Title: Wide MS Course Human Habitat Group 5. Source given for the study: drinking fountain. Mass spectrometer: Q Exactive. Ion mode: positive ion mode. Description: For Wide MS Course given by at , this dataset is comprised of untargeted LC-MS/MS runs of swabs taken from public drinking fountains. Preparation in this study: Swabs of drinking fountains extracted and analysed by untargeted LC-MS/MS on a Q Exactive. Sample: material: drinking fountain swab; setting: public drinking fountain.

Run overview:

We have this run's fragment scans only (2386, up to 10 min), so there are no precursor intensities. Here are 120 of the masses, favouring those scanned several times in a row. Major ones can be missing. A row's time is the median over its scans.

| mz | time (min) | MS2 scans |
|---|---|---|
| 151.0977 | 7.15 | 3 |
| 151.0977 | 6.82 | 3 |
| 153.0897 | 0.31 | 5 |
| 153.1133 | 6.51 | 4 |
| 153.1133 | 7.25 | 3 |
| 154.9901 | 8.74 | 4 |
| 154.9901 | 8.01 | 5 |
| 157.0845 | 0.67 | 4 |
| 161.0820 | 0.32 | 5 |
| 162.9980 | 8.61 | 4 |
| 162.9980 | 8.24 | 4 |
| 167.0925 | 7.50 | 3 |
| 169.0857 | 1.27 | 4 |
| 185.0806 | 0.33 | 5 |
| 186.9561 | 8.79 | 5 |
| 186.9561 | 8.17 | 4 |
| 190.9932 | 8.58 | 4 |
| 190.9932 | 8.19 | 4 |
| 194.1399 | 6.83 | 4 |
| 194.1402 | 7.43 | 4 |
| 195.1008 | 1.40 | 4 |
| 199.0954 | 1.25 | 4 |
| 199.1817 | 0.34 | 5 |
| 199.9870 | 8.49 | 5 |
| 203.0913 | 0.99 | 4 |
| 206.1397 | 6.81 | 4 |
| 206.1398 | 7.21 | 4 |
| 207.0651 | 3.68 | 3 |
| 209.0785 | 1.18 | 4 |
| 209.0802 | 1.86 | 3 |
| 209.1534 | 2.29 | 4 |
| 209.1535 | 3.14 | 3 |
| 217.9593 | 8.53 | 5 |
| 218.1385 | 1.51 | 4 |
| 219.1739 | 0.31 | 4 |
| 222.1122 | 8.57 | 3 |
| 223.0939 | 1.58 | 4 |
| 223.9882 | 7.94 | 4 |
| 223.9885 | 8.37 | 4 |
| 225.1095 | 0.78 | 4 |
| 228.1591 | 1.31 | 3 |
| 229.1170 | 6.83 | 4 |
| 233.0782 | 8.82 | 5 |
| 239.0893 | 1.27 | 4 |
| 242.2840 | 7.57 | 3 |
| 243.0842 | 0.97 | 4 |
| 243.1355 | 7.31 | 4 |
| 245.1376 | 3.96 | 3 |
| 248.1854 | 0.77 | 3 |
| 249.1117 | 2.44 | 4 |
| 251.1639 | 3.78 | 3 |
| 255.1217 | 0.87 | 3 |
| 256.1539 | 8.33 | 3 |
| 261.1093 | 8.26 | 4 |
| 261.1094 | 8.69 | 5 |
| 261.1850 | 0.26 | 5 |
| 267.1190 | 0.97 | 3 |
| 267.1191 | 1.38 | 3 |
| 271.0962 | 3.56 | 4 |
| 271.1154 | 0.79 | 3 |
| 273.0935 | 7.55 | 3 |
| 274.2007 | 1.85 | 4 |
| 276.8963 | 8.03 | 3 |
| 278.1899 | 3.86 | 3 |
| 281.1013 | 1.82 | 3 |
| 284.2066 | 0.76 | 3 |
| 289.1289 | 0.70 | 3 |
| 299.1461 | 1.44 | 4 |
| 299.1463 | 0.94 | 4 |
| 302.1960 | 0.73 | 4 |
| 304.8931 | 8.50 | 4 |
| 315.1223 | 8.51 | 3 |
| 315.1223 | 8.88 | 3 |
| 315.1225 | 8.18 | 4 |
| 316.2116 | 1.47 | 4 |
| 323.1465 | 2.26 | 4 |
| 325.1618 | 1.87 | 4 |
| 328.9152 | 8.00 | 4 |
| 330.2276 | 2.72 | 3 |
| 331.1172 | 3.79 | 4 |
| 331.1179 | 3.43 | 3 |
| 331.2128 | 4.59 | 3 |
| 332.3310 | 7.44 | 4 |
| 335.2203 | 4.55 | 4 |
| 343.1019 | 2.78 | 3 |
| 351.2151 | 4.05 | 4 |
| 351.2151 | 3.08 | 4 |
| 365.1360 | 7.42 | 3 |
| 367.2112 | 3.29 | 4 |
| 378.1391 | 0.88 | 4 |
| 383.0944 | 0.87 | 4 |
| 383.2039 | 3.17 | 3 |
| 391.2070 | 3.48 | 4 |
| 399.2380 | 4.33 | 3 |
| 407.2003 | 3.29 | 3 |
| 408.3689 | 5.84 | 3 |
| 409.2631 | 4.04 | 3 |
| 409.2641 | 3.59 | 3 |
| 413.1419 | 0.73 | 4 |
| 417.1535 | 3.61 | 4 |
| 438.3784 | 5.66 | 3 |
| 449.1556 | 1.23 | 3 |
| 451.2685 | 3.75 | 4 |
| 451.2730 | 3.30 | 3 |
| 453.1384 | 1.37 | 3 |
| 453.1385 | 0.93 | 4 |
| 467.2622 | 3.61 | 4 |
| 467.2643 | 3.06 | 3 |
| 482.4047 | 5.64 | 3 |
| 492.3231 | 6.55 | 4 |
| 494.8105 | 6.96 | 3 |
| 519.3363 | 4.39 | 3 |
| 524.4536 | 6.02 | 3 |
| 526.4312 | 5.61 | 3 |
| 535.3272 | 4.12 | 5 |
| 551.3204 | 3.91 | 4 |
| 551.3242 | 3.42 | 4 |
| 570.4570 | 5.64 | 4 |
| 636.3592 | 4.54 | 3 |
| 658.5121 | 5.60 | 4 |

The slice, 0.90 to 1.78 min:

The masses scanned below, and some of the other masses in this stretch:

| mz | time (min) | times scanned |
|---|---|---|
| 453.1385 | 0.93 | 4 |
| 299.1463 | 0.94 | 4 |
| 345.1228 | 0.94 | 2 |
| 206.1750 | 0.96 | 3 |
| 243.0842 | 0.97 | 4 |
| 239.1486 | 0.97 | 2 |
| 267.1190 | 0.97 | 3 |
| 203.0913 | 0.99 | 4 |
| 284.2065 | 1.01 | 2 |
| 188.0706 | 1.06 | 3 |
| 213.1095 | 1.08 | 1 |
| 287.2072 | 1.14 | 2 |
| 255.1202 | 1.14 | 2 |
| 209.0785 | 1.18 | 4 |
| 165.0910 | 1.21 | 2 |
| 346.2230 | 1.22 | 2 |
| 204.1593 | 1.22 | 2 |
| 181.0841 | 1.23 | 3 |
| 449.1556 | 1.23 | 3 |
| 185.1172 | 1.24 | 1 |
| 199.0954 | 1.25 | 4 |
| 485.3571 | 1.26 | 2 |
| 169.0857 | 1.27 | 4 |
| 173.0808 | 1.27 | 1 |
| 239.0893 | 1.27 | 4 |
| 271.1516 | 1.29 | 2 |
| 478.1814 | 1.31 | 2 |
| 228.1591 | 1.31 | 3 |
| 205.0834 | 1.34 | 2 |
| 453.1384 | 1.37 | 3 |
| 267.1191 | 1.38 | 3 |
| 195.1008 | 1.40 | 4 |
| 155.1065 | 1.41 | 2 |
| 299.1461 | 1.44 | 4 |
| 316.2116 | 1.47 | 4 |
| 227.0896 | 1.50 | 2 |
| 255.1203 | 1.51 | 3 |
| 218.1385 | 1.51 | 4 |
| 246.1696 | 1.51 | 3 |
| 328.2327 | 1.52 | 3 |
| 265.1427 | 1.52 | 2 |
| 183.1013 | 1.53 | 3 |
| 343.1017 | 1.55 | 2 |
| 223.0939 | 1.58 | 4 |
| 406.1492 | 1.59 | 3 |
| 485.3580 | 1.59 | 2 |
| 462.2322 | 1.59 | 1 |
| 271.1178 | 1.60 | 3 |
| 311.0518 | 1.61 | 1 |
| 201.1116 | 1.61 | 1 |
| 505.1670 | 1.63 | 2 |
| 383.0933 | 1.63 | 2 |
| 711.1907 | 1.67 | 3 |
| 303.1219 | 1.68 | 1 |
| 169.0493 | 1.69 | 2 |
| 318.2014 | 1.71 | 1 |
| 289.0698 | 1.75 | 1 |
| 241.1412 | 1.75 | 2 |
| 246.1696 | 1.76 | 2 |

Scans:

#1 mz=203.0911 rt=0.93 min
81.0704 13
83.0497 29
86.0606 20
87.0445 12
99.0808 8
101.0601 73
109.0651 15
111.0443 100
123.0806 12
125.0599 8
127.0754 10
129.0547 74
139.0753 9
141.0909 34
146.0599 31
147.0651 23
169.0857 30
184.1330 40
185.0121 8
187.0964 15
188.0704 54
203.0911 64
Composition C9H15O5+; not identified further. (p = 0.98).
Assigned peaks: 203.0911 C9H15O5+ precursor | 147.0651 C6H11O4+ | 141.0909 C8H13O2+ | 139.0753 C8H11O2+ | 129.0547 C6H9O3+ | 127.0754 C7H11O2+ | 125.0599 C7H9O2+ | 111.0443 C6H7O2+ | 109.0651 C7H9O+ | 101.0601 C5H9O2+ | 99.0808 C6H11O+ | 87.0445 C4H7O2+ | 83.0497 C5H7O+ | 81.0704 C6H9+

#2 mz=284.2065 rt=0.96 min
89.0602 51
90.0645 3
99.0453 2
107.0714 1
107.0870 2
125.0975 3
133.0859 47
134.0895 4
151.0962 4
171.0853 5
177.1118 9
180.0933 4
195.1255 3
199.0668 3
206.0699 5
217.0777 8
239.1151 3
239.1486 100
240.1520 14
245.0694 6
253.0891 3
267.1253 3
C12H30NO6+; most likely C12H26O6 as [M+NH4]+. No structure assigned. A better scan would help confirm this. (p = 0.80).
Possible structures for C12H26O6 [M+NH4]+ (probability): 3,6,9,12,15-Pentaoxaheptadecan-1-ol, CCOCCOCCOCCOCCOCCO (25%) | not listed (75%)
Assigned peaks: 239.1486 C10H23O6+ | 133.0859 C6H13O3+ | 89.0602 C4H9O2+

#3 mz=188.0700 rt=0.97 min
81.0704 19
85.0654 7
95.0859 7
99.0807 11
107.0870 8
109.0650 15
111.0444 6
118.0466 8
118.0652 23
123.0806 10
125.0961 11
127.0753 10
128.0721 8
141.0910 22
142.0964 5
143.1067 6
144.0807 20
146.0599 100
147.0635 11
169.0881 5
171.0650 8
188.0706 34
Composition C11H10NO2+; not identified further. (p = 1.00).
Assigned peaks: 188.0706 C11H10NO2+ precursor | 146.0599 C9H8NO+ | 144.0807 C10H10N+ | 118.0652 C8H8N+ | 111.0444 C6H7O2+

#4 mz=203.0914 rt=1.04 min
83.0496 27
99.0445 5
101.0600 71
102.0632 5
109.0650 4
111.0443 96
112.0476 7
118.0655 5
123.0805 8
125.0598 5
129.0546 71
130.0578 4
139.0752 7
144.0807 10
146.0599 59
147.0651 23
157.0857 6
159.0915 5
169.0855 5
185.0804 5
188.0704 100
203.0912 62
Ion formula probably C9H15O5+. (p = 0.62).
Assigned peaks: 203.0912 C9H15O5+ precursor | 185.0804 C9H13O4+ | 157.0857 C8H13O3+ | 139.0752 C8H11O2+ | 129.0546 C6H9O3+ | 125.0598 C7H9O2+ | 111.0443 C6H7O2+ | 109.0650 C7H9O+ | 101.0600 C5H9O2+ | 99.0445 C5H7O2+ | 83.0496 C5H7O+

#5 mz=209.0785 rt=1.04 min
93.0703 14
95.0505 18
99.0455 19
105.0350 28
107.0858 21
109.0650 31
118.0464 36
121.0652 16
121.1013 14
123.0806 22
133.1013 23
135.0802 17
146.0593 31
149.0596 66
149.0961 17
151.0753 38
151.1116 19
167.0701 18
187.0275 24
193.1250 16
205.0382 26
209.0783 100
Ion formula probably C9H14NaO4+. Another ion of the same compound would help confirm this.

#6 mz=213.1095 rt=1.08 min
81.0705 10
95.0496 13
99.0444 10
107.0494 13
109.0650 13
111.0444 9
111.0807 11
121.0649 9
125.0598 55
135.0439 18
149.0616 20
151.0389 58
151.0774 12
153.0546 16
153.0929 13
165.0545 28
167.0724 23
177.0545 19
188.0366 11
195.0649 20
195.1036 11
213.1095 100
Ion formula probably C9H18NaO4+. This spectrum alone may not be enough to confirm it. Some main peaks are unassigned, so the spectrum may be mixed.

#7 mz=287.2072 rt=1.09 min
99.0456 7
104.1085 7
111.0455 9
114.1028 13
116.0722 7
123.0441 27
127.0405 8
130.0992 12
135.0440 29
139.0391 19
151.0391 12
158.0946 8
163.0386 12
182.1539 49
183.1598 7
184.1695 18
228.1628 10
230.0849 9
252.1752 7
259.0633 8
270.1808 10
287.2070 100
Precursor loses NH3 to 270.1808. Small ions: 114.1028 C5H12N3+.

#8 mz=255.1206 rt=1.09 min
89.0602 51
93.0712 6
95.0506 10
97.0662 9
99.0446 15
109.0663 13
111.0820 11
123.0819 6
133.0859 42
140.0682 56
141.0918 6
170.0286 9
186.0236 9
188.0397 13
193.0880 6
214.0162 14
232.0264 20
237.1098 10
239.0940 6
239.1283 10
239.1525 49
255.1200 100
Precursor loses H2O to 237.1098. Small ions: 133.0859 C6H13O3+, 99.0446 C5H7O2+, 89.0602 C4H9O2+.

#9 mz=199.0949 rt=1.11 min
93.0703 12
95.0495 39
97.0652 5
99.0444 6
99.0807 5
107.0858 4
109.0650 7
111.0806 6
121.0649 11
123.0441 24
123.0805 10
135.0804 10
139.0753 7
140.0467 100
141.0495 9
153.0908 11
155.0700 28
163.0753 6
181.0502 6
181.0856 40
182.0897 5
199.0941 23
Precursor loses H2O to 181.0856, CH2O2 to 153.0908. Small ions: 155.0700 C8H11O3+, 123.0441 C7H7O2+, 121.0649 C8H9O+, 111.0806 C7H11O+, 109.0650 C7H9O+, 99.0807 C6H11O+, 99.0444 C5H7O2+, 95.0495 C6H7O+.

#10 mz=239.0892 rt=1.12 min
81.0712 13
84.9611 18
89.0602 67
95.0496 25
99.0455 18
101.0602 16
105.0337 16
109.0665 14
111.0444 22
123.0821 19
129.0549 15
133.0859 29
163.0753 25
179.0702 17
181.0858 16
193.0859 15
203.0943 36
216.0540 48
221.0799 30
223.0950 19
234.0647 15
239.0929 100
Ion formula probably C12H15O5+.

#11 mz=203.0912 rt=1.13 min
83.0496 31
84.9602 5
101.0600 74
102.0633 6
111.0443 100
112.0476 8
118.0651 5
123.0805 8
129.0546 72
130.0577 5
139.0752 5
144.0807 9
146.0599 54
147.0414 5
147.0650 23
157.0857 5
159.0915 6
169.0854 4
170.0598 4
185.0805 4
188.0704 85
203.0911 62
Ion formula probably C9H15O5+. (p = 0.62).
Assigned peaks: 203.0911 C9H15O5+ precursor | 157.0857 C8H13O3+ | 139.0752 C8H11O2+ | 129.0546 C6H9O3+ | 111.0443 C6H7O2+ | 101.0600 C5H9O2+ | 83.0496 C5H7O+

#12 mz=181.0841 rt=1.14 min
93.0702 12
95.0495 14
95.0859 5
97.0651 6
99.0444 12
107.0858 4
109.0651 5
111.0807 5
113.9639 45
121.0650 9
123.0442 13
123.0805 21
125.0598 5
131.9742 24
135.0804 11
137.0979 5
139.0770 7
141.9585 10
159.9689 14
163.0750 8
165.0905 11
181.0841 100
Ion formula probably C8H14NaO3+. Another ion of the same compound would help confirm this.

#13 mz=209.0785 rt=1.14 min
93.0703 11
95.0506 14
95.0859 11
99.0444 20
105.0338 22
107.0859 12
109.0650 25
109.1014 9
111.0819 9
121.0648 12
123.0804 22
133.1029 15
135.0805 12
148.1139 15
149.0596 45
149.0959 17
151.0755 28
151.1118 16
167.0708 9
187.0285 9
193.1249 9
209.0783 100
Ion formula probably C9H14NaO4+. Possibly formed in the source. (p = 0.77).
Assigned peaks: 209.0783 C9H14NaO4+ precursor | 167.0708 C9H11O3+ | 151.0755 C9H11O2+ | 149.0596 C9H9O2+ | 121.0648 C8H9O+ | 109.0650 C7H9O+ | 107.0859 C8H11+ | 105.0338 C7H5O+ | 99.0444 C5H7O2+ | 95.0859 C7H11+ | 93.0703 C7H9+

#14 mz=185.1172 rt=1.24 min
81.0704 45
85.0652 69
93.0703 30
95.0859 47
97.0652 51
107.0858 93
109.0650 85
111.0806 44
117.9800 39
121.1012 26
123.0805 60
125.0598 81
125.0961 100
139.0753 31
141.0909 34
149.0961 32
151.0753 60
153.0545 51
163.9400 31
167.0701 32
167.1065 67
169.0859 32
C10H17O3+; most likely C10H16O3 as [M+H]+. No structure assigned. (p = 0.94).
Assigned peaks: 169.0859 C9H13O3+ | 167.1065 C10H15O2+ | 151.0753 C9H11O2+ | 141.0909 C8H13O2+ | 139.0753 C8H11O2+ | 125.0598 C7H9O2+ | 111.0806 C7H11O+ | 109.0650 C7H9O+ | 107.0858 C8H11+ | 97.0652 C6H9O+ | 95.0859 C7H11+ | 93.0703 C7H9+ | 85.0652 C5H9O+ | 81.0704 C6H9+

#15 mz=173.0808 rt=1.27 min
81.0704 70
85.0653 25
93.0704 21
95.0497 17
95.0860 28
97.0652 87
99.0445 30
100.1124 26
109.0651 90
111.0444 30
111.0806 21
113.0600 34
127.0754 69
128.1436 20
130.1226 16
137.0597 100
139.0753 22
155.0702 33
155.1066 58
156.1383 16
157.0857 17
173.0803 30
Composition C8H13O4+; not identified further. (p = 1.00).
Assigned peaks: 173.0803 C8H13O4+ precursor | 155.0702 C8H11O3+ | 137.0597 C8H9O2+ | 127.0754 C7H11O2+ | 113.0600 C6H9O2+ | 111.0806 C7H11O+ | 111.0444 C6H7O2+ | 109.0651 C7H9O+ | 99.0445 C5H7O2+ | 97.0652 C6H9O+ | 95.0860 C7H11+ | 95.0497 C6H7O+ | 93.0704 C7H9+ | 85.0653 C5H9O+ | 81.0704 C6H9+

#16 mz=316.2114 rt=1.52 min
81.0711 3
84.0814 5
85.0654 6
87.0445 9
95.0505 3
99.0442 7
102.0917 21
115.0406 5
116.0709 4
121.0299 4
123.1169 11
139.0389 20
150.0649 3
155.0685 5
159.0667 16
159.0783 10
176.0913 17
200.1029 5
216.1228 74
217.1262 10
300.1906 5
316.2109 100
C16H30NO5+; most likely C16H29NO5 as [M+H]+. No structure assigned. (p = 0.91).
Possible structures for C16H29NO5 [M+H]+ (probability): COC(=O)CCC(=O)OCCN1C(C)(C)CC(O)CC1(C)C (39%) | C=C(CC(=O)OC)OOCCN1C(C)(C)CC(O)CC1(C)C (15%) | not listed (46%)
Assigned peaks: 316.2109 C16H30NO5+ precursor | 216.1228 C10H18NO4+ | 176.0913 C7H14NO4+ | 139.0389 C7H7O3+ | 123.1169 C9H15+ | 116.0709 C5H10NO2+ | 102.0917 C5H12NO+ | 99.0442 C5H7O2+ | 87.0445 C4H7O2+ | 85.0654 C5H9O+ | 84.0814 C5H10N+

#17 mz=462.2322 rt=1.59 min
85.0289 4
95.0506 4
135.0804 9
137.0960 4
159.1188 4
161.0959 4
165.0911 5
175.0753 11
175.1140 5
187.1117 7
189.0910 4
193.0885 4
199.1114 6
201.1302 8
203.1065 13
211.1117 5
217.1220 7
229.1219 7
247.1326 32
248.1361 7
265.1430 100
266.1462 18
C21H36NO10+; most likely C21H32O10 as [M+NH4]+. No structure assigned. (p = 0.99).
Possible structures for C21H32O10 [M+NH4]+ (probability): dihydrophaseic acid 4-O-glucoside, CC(C=CC1(O)C2(C)COC1(C)CC(OC1OC(CO)C(O)C(O)C1O)C2)=CC(=O)O (28%) | CC1C2(OC3OC(CO)C(O)C(O)C3O)CC34CC(=O)OC3(CC(O)C4C)C1(C)CO2 (5%) | not listed (67%)
Assigned peaks: 265.1430 C15H21O4+ | 247.1326 C15H19O3+ | 229.1219 C15H17O2+ | 217.1220 C14H17O2+ | 211.1117 C15H15O+ | 203.1065 C13H15O2+ | 199.1114 C14H15O+ | 189.0910 C12H13O2+ | 187.1117 C13H15O+ | 175.0753 C11H11O2+ | 165.0911 C10H13O2+ | 161.0959 C11H13O+ | 137.0960 C9H13O+ | 85.0289 C4H5O2+

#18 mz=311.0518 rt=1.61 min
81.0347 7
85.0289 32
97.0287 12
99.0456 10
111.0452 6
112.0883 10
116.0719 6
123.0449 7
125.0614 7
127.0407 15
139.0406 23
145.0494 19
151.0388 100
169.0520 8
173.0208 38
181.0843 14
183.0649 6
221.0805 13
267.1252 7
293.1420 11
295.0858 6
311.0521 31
Composition C15H12NaO6+; not identified further. Another ion of the same compound would help confirm this. (p = 0.91).
Assigned peaks: 311.0521 C15H12NaO6+ precursor | 173.0208 C8H6NaO3+ | 151.0388 C8H7O3+ | 123.0449 C7H7O2+ | 97.0287 C5H5O2+ | 85.0289 C4H5O2+

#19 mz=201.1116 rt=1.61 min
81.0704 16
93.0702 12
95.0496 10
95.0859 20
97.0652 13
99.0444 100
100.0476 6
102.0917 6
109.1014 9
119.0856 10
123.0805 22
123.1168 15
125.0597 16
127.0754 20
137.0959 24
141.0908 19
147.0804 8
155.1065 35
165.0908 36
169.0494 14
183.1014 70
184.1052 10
Composition C10H17O4+; not identified further. Possibly formed in the source. (p = 1.00).
Assigned peaks: 183.1014 C10H15O3+ | 165.0908 C10H13O2+ | 155.1065 C9H15O2+ | 147.0804 C10H11O+ | 141.0908 C8H13O2+ | 137.0959 C9H13O+ | 127.0754 C7H11O2+ | 125.0597 C7H9O2+ | 123.1168 C9H15+ | 119.0856 C9H11+ | 109.1014 C8H13+ | 99.0444 C5H7O2+ | 97.0652 C6H9O+ | 95.0859 C7H11+ | 95.0496 C6H7O+ | 93.0702 C7H9+ | 81.0704 C6H9+

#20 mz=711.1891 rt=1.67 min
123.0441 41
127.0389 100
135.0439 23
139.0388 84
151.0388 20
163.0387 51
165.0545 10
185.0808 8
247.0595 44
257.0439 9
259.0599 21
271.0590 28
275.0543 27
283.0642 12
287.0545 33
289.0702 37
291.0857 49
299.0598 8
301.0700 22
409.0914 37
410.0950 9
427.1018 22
C35H35O16+; most likely C35H34O16 as [M+H]+. No structure assigned. (p = 0.98).
Possible structures for C35H34O16 [M+H]+ (probability): Oc1cc(O)c2c(c1)OC(c1ccc(O)c(O)c1)C(OC1OCC(O)C(O)C1O)C2c1c(O)cc(O)c2c1OC(c1ccc(O)c(O)c1)C(O)C2 (in silico) (16%) | Oc1cc(O)c2c(c1)OC(c1ccc(O)c(O)c1)C(O)C2c1c(OC2OCC(O)C(O)C2O)cc(O)c2c1OC(c1ccc(O)c(O)c1)C(O)C2 (6%) | not listed (78%)
Assigned peaks: 427.1018 C22H19O9+ | 409.0914 C22H17O8+ | 301.0700 C16H13O6+ | 299.0598 C9H15O11+ | 291.0857 C15H15O6+ | 289.0702 C15H13O6+ | 287.0545 C15H11O6+ | 275.0543 C14H11O6+ | 259.0599 C14H11O5+ | 257.0439 C14H9O5+ | 247.0595 C13H11O5+ | 185.0808 C9H13O4+ | 165.0545 C9H9O3+ | 163.0387 C9H7O3+ | 151.0388 C8H7O3+ | 139.0388 C7H7O3+ | 135.0439 C8H7O2+ | 127.0389 C6H7O3+ | 123.0441 C7H7O2+

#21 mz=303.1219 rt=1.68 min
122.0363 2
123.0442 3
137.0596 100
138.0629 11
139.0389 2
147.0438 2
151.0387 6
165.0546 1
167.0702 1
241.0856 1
C17H19O5+; most likely C17H18O5 as [M+H]+. No structure assigned. (p = 0.98).
Assigned peaks: 151.0387 C8H7O3+ | 137.0596 C8H9O2+

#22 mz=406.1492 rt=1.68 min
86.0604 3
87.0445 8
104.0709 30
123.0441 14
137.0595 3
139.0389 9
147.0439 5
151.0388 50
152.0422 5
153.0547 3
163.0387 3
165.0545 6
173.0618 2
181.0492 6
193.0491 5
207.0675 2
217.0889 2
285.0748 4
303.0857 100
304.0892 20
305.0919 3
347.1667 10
C20H24NO8+; most likely C20H23NO8 as [M+H]+. No structure assigned. (p = 0.95).
Possible structures for C20H23NO8 [M+H]+ (probability): O=C(O)CCCNCc1c(O)cc(O)c2c1OC(c1ccc(O)c(O)c1)C(O)C2 (in silico) (20%) | not listed (80%)
Assigned peaks: 303.0857 C16H15O6+ | 285.0748 C16H13O5+ | 193.0491 C10H9O4+ | 181.0492 C9H9O4+ | 165.0545 C9H9O3+ | 151.0388 C8H7O3+ | 147.0439 C9H7O2+ | 139.0389 C7H7O3+ | 123.0441 C7H7O2+ | 104.0709 C4H10NO2+ | 87.0445 C4H7O2+

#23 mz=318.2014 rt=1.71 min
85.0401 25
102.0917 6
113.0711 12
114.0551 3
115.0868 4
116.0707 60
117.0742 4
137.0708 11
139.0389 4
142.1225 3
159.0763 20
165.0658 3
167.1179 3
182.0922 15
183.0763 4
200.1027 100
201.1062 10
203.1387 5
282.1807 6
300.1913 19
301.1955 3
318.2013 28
Ion formula probably C14H28N3O5+. (p = 0.61).
Assigned peaks: 318.2013 C14H28N3O5+ precursor | 300.1913 C14H26N3O4+ | 282.1807 C14H24N3O3+ | 203.1387 C9H19N2O3+ | 200.1027 C8H14N3O3+ | 159.0763 C6H11N2O3+ | 137.0708 C7H9N2O+ | 116.0707 C5H10NO2+ | 113.0711 C5H9N2O+ | 102.0917 C5H12NO+ | 85.0401 C3H5N2O+

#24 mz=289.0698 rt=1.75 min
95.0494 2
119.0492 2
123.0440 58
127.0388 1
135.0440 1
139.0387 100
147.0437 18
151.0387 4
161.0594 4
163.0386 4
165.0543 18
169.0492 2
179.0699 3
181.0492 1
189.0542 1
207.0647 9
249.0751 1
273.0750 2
Composition C15H13O6+; not identified further. (p = 0.99).
Assigned peaks: 207.0647 C11H11O4+ | 165.0543 C9H9O3+ | 163.0386 C9H7O3+ | 161.0594 C10H9O2+ | 147.0437 C9H7O2+ | 139.0387 C7H7O3+ | 123.0440 C7H7O2+

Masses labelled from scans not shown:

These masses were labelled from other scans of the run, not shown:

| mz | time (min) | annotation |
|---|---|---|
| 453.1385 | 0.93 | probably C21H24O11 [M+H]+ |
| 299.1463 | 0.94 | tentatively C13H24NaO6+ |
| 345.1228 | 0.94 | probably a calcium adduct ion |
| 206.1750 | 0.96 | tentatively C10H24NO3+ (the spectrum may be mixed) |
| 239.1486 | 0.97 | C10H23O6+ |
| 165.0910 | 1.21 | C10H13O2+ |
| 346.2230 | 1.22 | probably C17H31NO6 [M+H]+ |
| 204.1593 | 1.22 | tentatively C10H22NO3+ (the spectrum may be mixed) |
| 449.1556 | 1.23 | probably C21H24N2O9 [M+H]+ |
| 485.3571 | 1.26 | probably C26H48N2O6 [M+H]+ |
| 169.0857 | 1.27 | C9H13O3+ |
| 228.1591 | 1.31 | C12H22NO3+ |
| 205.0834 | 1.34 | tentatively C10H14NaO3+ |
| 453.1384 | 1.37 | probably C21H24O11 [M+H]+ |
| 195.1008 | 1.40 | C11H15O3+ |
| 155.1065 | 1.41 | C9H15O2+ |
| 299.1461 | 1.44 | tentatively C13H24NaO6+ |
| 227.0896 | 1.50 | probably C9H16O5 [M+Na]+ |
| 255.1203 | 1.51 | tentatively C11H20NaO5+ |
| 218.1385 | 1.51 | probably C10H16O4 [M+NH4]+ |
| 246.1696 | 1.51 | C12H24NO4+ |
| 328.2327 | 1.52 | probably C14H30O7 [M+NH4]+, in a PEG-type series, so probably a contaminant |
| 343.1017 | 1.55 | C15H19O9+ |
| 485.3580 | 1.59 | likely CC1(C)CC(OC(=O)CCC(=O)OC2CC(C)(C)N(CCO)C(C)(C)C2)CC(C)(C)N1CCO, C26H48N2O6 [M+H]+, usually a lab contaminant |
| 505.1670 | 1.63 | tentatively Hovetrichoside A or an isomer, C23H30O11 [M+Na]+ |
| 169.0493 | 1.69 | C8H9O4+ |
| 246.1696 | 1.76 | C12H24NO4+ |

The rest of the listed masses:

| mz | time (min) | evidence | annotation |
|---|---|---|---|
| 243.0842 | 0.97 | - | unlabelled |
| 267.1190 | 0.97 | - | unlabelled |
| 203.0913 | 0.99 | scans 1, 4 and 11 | C9H15O5+ |
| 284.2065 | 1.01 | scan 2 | probably C12H26O6 [M+NH4]+ |
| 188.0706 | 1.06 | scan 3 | C11H10NO2+ |
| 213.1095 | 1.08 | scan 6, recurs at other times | tentatively C9H18NaO4+ (the spectrum may be mixed) (perhaps background, or a peak's tail) |
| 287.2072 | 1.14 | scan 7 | unlabelled |
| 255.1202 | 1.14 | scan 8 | unlabelled |
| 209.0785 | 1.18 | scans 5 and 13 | tentatively C9H14NaO4+ |
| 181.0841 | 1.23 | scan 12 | tentatively C8H14NaO3+ |
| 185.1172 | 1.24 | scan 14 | probably C10H16O3 [M+H]+ |
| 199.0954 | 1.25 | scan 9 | unlabelled |
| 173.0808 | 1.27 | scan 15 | C8H13O4+ |
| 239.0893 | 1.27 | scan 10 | tentatively C12H15O5+ |
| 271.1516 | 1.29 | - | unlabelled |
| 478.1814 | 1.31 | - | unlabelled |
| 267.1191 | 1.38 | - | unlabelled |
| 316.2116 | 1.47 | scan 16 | probably C16H29NO5 [M+H]+ |
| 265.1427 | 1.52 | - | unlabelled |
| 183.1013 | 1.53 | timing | probably [M+H-H2O]+ of the molecule that gives 218.1385 (C10H16O4) |
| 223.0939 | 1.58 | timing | probably [M+Na]+ of the molecule that gives 218.1385 (C10H16O4) |
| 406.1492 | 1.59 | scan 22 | probably C20H23NO8 [M+H]+ |
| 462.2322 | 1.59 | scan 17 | probably C21H32O10 [M+NH4]+ |
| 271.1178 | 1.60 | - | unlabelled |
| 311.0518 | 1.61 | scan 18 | probably C15H12NaO6+ |
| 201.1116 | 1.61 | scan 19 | C10H17O4+ |
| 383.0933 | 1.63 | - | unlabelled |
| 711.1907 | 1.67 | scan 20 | probably C35H34O16 [M+H]+ |
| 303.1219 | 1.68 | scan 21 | probably C17H18O5 [M+H]+ |
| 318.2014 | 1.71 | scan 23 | tentatively C14H28N3O5+ |
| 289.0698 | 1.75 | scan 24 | C15H13O6+ |
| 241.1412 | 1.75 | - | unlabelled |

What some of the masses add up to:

- At 1.51 min, 3 masses probably come from one molecule, C10H16O4: 218.1385 [M+NH4]+, 223.0939 [M+Na]+ and 183.1013 [M+H-H2O]+.